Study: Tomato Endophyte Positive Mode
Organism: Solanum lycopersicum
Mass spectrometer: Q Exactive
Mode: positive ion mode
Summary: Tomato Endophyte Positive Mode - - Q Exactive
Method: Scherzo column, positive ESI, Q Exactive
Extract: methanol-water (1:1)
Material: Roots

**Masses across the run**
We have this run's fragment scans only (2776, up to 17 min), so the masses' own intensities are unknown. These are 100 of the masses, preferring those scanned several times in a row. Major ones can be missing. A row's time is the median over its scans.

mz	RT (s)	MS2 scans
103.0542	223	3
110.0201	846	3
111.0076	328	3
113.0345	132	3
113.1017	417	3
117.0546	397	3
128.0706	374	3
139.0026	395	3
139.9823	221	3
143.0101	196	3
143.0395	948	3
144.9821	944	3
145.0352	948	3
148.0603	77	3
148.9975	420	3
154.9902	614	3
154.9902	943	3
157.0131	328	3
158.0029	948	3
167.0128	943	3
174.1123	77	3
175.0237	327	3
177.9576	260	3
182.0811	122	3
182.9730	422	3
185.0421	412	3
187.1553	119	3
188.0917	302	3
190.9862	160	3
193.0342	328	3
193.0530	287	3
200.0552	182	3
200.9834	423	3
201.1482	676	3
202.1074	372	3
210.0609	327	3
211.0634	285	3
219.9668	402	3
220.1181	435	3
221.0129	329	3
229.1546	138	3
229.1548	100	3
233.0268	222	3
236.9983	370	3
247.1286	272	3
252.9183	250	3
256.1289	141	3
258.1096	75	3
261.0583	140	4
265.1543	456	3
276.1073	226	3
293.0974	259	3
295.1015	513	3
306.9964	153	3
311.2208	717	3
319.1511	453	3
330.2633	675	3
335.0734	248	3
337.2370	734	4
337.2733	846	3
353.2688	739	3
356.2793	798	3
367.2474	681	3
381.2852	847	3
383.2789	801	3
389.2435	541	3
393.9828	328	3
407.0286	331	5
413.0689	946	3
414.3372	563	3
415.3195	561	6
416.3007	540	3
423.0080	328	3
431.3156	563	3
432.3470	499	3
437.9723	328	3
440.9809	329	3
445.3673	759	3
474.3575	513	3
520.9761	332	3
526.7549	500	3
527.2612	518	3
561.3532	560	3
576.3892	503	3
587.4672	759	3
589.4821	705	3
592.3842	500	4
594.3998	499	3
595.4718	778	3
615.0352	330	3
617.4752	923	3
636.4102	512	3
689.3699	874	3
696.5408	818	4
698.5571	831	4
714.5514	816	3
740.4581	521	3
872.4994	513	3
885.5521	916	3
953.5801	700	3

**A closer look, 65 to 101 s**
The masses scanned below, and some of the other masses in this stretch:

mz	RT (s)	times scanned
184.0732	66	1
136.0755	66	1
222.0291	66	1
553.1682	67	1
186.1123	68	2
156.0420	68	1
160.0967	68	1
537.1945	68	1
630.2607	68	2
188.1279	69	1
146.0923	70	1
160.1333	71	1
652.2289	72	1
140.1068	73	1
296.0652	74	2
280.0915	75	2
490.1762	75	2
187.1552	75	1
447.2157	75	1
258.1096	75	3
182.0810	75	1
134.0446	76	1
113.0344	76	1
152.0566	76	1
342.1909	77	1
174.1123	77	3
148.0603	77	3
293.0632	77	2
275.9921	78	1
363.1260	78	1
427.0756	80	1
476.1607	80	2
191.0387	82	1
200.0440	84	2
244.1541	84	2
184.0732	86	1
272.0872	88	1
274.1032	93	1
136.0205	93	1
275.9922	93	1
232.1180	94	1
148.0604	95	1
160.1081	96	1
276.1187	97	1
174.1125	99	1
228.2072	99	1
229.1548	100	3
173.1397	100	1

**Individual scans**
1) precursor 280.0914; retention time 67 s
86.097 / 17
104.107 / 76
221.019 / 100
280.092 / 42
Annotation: C8H20NO6P, seen as [M+Na]+; assigned to Glycero-3-phosphocholine, C[N+](C)(C)CCOP(=O)([O-])OCC(O)CO. (p = 0.98). Likely class: Glycerophospholipids.
Structure candidates for C8H20NO6P [M+Na]+, most likely first: Glycero-3-phosphocholine, C[N+](C)(C)CCOP(=O)([O-])OCC(O)CO, p=98%; other, p=2%
Annotated peaks: 280.092 precursor; 221.019 C5H11NaO6P+ (piece *CCOP(=O)([O-])OCC(O)CO); 104.107 C5H14NO+ choline; 86.097 C5H12N+

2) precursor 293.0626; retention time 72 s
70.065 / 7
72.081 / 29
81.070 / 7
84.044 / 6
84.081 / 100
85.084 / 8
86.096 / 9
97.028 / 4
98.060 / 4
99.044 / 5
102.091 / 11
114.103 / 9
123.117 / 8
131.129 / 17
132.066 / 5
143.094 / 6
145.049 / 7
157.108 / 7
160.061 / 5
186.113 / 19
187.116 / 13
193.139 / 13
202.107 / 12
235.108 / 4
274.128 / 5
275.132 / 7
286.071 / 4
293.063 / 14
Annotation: Fragments with one fitting formula: 157.108 C6H13N4O+, 114.103 C5H12N3+, 102.091 C5H12NO+, 86.096 C5H12N+, 84.081 C5H10N+, 84.044 C4H6NO+, 81.070 C6H9+, 72.081 C4H10N+, 70.065 C4H8N+. Tentative formulas, best first: C10H17N2O4S2+, score 0.16.

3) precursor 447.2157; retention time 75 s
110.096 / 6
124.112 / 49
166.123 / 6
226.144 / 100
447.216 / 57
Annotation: Tentative formulas, best first: C20H35N2O7S+, score 0.70. Top candidate: [M+H]+ of C20H34N2O7S. If C20H35N2O7S+: assigned product ions: 226.144 C12H20NO3+, 166.123 C10H16NO+, 124.112 C8H14N+, 110.096 C7H12N+.

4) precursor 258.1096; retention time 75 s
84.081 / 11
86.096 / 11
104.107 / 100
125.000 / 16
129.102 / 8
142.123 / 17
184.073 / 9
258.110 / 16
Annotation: Appears at about the same time as scan 1, and the two masses fit one molecule, C8H20NO6P, as [M+Na]+ there and [M+H]+ here. Without that clue: Fragments with one fitting formula: 129.102 C6H13N2O+, 104.107 C5H14NO+, 86.096 C5H12N+, 84.081 C5H10N+. Tentative formulas, best first: C8H21NO6P+, score 0.48; C10H21KNO4+, score 0.10. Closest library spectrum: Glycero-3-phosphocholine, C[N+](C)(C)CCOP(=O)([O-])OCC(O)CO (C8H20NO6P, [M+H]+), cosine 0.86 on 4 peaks; too weak to name it.

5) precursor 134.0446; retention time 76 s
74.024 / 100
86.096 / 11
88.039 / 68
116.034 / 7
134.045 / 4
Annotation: The ion is C4H8NO4+. (p = 1.00). Likely class: Carboxylic acids and derivatives.
Annotated peaks: 134.045 precursor; 116.034 C4H6NO3+ (loss of H2O); 88.039 C3H6NO2+ (loss of CH2O2); 74.024 C2H4NO2+ (loss of C2H4O2)

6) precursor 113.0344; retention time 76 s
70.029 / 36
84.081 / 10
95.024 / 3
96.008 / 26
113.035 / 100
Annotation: Likely Uracil, O=c1cc[nH]c(=O)[nH]1 (C4H4N2O2, [M+H]+). (p = 0.78). Likely class: Diazines.
Structure candidates for C4H4N2O2 [M+H]+, most likely first: Uracil, O=c1cc[nH]c(=O)[nH]1, p=78%; other, p=22%
Annotated peaks: 113.035 precursor; 96.008 C4H2NO2+ (loss of NH3); 95.024 C4H3N2O+ (loss of H2O); 70.029 C3H4NO+ (loss of HNCO)

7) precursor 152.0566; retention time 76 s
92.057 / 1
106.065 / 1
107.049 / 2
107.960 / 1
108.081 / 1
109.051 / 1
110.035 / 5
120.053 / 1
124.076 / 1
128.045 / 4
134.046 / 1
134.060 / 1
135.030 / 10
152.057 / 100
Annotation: The ion is C5H6N5O+. (p = 1.00). Likely class: Imidazopyrimidines.
Annotated peaks: 152.057 precursor; 135.030 C5H3N4O+ (loss of NH3); 134.046 C5H4N5+ (loss of H2O); 110.035 C4H4N3O+ (loss of CH2N2); 109.051 C4H5N4+ (loss of HNCO)

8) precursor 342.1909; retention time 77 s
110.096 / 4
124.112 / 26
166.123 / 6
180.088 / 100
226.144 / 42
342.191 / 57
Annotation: Fragments with one fitting formula: 166.123 C10H16NO+, 124.112 C8H14N+.

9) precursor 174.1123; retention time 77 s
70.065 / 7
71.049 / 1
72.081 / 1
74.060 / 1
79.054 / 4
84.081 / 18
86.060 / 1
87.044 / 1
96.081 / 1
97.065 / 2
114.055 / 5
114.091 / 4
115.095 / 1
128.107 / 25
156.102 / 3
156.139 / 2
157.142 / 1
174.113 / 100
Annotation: Level 3: related to the [M+H]+ ion of a known compound, CCC(NC(C(=O)O)C(C)O)C(=O)O, with -O2 (-31.9898 Da). Likely C8H15NO3, observed as [M+H]+. The scaffold is a hypothesis.
Annotated peaks: 174.113 precursor; 156.102 C8H14NO2+ (loss of H2O); 128.107 C7H14NO+ (loss of CH2O2); 114.091 C6H12NO+ (loss of C2H4O2); 96.081 C6H10N+ (loss of C2H6O3); 87.044 C4H7O2+ (loss of C4H9NO); 84.081 C5H10N+ (loss of C3H6O3); 74.060 C3H8NO+; 70.065 C4H8N+

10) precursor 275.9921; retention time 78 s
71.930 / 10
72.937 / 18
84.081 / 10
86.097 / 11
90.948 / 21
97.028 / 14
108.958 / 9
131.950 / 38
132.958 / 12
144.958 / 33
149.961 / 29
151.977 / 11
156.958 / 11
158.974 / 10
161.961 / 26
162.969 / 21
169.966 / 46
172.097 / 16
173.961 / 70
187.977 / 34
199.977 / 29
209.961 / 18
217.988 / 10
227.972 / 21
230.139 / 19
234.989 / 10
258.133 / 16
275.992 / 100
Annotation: Reads as inorganic or metal-containing ion. (p = 0.80)

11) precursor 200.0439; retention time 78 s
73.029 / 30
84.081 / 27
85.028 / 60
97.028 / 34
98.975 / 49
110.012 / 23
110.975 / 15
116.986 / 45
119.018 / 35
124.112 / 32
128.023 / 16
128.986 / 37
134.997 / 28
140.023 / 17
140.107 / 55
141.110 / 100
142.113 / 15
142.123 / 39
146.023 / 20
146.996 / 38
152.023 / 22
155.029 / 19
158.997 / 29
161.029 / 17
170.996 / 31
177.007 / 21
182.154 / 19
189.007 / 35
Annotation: Neutral losses: C2H4O2 to 140.023. Fragments with one fitting formula: 97.028 C5H5O2+.

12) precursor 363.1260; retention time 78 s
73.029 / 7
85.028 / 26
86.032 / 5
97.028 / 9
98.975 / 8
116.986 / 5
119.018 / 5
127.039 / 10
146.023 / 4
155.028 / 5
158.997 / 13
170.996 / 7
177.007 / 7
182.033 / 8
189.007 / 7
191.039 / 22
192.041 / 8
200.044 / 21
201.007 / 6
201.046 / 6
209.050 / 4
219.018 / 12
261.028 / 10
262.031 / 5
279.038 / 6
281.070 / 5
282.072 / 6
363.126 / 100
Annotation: Reads as calcium adduct ion (CaC13H27N2O5S+). (p = 0.63)

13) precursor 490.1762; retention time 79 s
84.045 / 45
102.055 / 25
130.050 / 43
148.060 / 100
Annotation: Reads as magnesium adduct ion (MgC17H30N4O11+). (p = 0.56)

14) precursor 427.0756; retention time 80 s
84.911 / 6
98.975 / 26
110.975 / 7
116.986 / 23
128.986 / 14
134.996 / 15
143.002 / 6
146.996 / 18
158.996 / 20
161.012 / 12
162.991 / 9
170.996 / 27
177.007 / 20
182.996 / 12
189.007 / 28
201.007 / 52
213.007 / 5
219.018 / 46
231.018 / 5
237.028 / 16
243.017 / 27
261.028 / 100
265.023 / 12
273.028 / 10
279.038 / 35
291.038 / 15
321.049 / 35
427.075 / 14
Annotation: Neutral losses: C6H10O5 to 265.023. Tentative formulas, best first: C16H21NaO10P+, score 0.27; C11H25O13P2+, score 0.14.

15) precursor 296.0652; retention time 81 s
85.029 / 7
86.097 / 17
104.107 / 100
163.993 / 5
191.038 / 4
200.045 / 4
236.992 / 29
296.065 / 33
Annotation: This mass peaks at the same time as that of scan 1, and the two masses fit one molecule, C8H20NO6P, as [M+Na]+ there and [M+K]+ here. Likely Glycero-3-phosphocholine, C[N+](C)(C)CCOP(=O)([O-])OCC(O)CO (C8H20NO6P, [M+K]+). This ion alone may not settle the call. (p = 0.77).
Annotated peaks: 296.065 precursor; 236.992 C5H11KO6P+ (piece *CCOP(=O)([O-])OCC(O)CO); 104.107 C5H14NO+ choline; 86.097 C5H12N+; 85.029 C4H5O2+

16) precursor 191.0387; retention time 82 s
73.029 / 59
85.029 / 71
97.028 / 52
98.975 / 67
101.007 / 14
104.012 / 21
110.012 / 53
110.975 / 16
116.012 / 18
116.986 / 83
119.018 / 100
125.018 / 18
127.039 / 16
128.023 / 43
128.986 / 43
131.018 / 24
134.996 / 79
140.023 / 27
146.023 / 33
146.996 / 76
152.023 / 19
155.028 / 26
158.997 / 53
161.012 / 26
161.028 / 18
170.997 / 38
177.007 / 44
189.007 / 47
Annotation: Neutral losses: CH2O to 161.028, C2H4O2 to 131.018. Fragments with one fitting formula: 127.039 C6H7O3+, 97.028 C5H5O2+, 85.029 C4H5O2+, 73.029 C3H5O2+.

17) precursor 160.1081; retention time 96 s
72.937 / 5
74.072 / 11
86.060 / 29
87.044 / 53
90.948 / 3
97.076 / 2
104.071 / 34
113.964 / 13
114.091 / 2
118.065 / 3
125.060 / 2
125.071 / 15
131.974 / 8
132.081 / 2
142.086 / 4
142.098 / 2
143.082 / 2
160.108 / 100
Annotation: Likely formula C6H13N3O2 ([M+H]+, ion C6H14N3O2+). (p = 0.99). Likely class: Carboxylic acids and derivatives.
Structure candidates for C6H13N3O2 [M+H]+, most likely first: 4-[(N'-methylcarbamimidoyl)amino]butanoic acid, CN=C(N)NCCCC(=O)O, p=48%; other, p=52%
Annotated peaks: 160.108 precursor; 125.071 C6H9N2O+ (loss of H2O + NH3); 104.071 C4H10NO2+ (loss of C2H4N2); 87.044 C4H7O2+ (loss of C2H7N3); 86.060 C4H8NO+ (loss of C2H6N2O)

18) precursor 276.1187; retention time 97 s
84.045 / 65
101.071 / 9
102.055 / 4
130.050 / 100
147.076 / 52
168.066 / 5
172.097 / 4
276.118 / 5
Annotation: The ion is C10H18N3O6+. (p = 1.00). Likely class: Carboxylic acids and derivatives.
Annotated peaks: 276.118 precursor; 172.097 C8H14NO3+; 168.066 C8H10NO3+; 147.076 C5H11N2O3+; 130.050 C5H8NO3+; 102.055 C4H8NO2+; 101.071 C4H9N2O+; 84.045 C4H6NO+

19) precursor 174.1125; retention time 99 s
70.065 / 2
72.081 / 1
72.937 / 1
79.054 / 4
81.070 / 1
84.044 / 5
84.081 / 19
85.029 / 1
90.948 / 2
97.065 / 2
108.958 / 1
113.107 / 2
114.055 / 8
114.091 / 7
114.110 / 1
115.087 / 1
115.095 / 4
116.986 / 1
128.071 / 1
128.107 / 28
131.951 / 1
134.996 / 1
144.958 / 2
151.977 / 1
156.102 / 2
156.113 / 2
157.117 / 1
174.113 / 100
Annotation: Likely formula C8H15NO3 ([M+H]+, ion C8H16NO3+). (p = 0.90).
Annotated peaks: 174.113 precursor; 156.102 C8H14NO2+ (loss of H2O); 128.107 C7H14NO+ (loss of CH2O2); 128.071 C6H10NO2+ (loss of C2H6O); 114.091 C6H12NO+ (loss of C2H4O2); 114.055 C5H8NO2+ (loss of C3H8O); 97.065 C6H9O+ (loss of C2H7NO2); 85.029 C4H5O2+ (loss of C4H11NO); 84.081 C5H10N+ (loss of C3H6O3); 84.044 C4H6NO+ (loss of C4H10O2); 79.054 C6H7+; 72.081 C4H10N+; 70.065 C4H8N+

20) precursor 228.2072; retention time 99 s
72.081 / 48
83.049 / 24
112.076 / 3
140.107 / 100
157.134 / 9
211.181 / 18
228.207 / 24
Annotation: Likely formula C12H25N3O ([M+H]+, ion C12H26N3O+). (p = 0.99).
Structure candidates for C12H25N3O [M+H]+, most likely first: CC=C(C)C(=O)NCCCNCCCCN (in silico), p=9%; NCCCCNCCCNC(=O)C1CCC1 (in silico), p=3%; other, p=88%
Annotated peaks: 228.207 precursor; 211.181 C12H23N2O+ (loss of NH3); 157.134 C8H17N2O+ (loss of C4H9N); 140.107 C8H14NO+ (loss of C4H12N2); 83.049 C5H7O+; 72.081 C4H10N+

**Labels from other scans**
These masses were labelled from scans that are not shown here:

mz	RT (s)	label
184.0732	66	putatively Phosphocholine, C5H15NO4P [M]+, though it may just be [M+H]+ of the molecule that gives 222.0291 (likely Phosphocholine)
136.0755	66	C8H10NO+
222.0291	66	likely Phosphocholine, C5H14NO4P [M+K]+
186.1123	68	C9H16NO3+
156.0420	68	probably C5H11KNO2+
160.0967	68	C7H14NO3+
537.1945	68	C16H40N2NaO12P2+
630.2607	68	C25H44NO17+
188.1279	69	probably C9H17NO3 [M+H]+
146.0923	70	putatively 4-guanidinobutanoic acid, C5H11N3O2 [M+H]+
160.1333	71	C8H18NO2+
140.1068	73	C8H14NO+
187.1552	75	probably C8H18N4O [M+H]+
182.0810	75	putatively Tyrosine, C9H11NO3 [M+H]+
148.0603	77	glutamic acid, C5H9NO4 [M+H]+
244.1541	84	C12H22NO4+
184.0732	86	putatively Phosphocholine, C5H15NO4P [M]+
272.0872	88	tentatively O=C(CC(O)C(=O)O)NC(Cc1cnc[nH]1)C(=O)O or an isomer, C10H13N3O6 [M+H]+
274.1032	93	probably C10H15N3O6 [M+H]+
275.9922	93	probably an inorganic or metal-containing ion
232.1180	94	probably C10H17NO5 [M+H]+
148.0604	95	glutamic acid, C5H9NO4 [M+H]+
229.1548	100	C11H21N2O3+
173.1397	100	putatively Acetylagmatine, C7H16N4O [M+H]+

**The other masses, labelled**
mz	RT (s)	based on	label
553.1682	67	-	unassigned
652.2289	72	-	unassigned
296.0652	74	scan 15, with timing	probably [M+K]+ of the molecule that gives 280.0915 (Glycero-3-phosphocholine)
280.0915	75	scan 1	Glycero-3-phosphocholine, C8H20NO6P [M+Na]+
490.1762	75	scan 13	probably a magnesium adduct ion
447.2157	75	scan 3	unassigned
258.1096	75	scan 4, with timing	probably [M+H]+ of the molecule that gives 280.0915 (Glycero-3-phosphocholine)
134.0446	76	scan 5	C4H8NO4+
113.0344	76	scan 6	likely Uracil, C4H4N2O2 [M+H]+
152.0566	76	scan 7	C5H6N5O+
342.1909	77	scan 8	unassigned
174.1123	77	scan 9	probably C8H15NO3 [M+H]+
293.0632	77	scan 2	unassigned
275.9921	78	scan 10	probably an inorganic or metal-containing ion
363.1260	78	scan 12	probably a calcium adduct ion
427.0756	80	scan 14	unassigned
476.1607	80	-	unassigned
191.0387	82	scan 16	unassigned
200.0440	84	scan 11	unassigned
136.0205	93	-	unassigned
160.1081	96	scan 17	probably C6H13N3O2 [M+H]+
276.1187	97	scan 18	C10H18N3O6+
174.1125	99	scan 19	probably C8H15NO3 [M+H]+
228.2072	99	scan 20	probably C12H25N3O [M+H]+

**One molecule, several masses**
- At 75 s, 3 masses probably come from one molecule, Glycero-3-phosphocholine (C8H20NO6P): 280.0915 [M+Na]+, 258.1096 [M+H]+ and 296.0652 [M+K]+.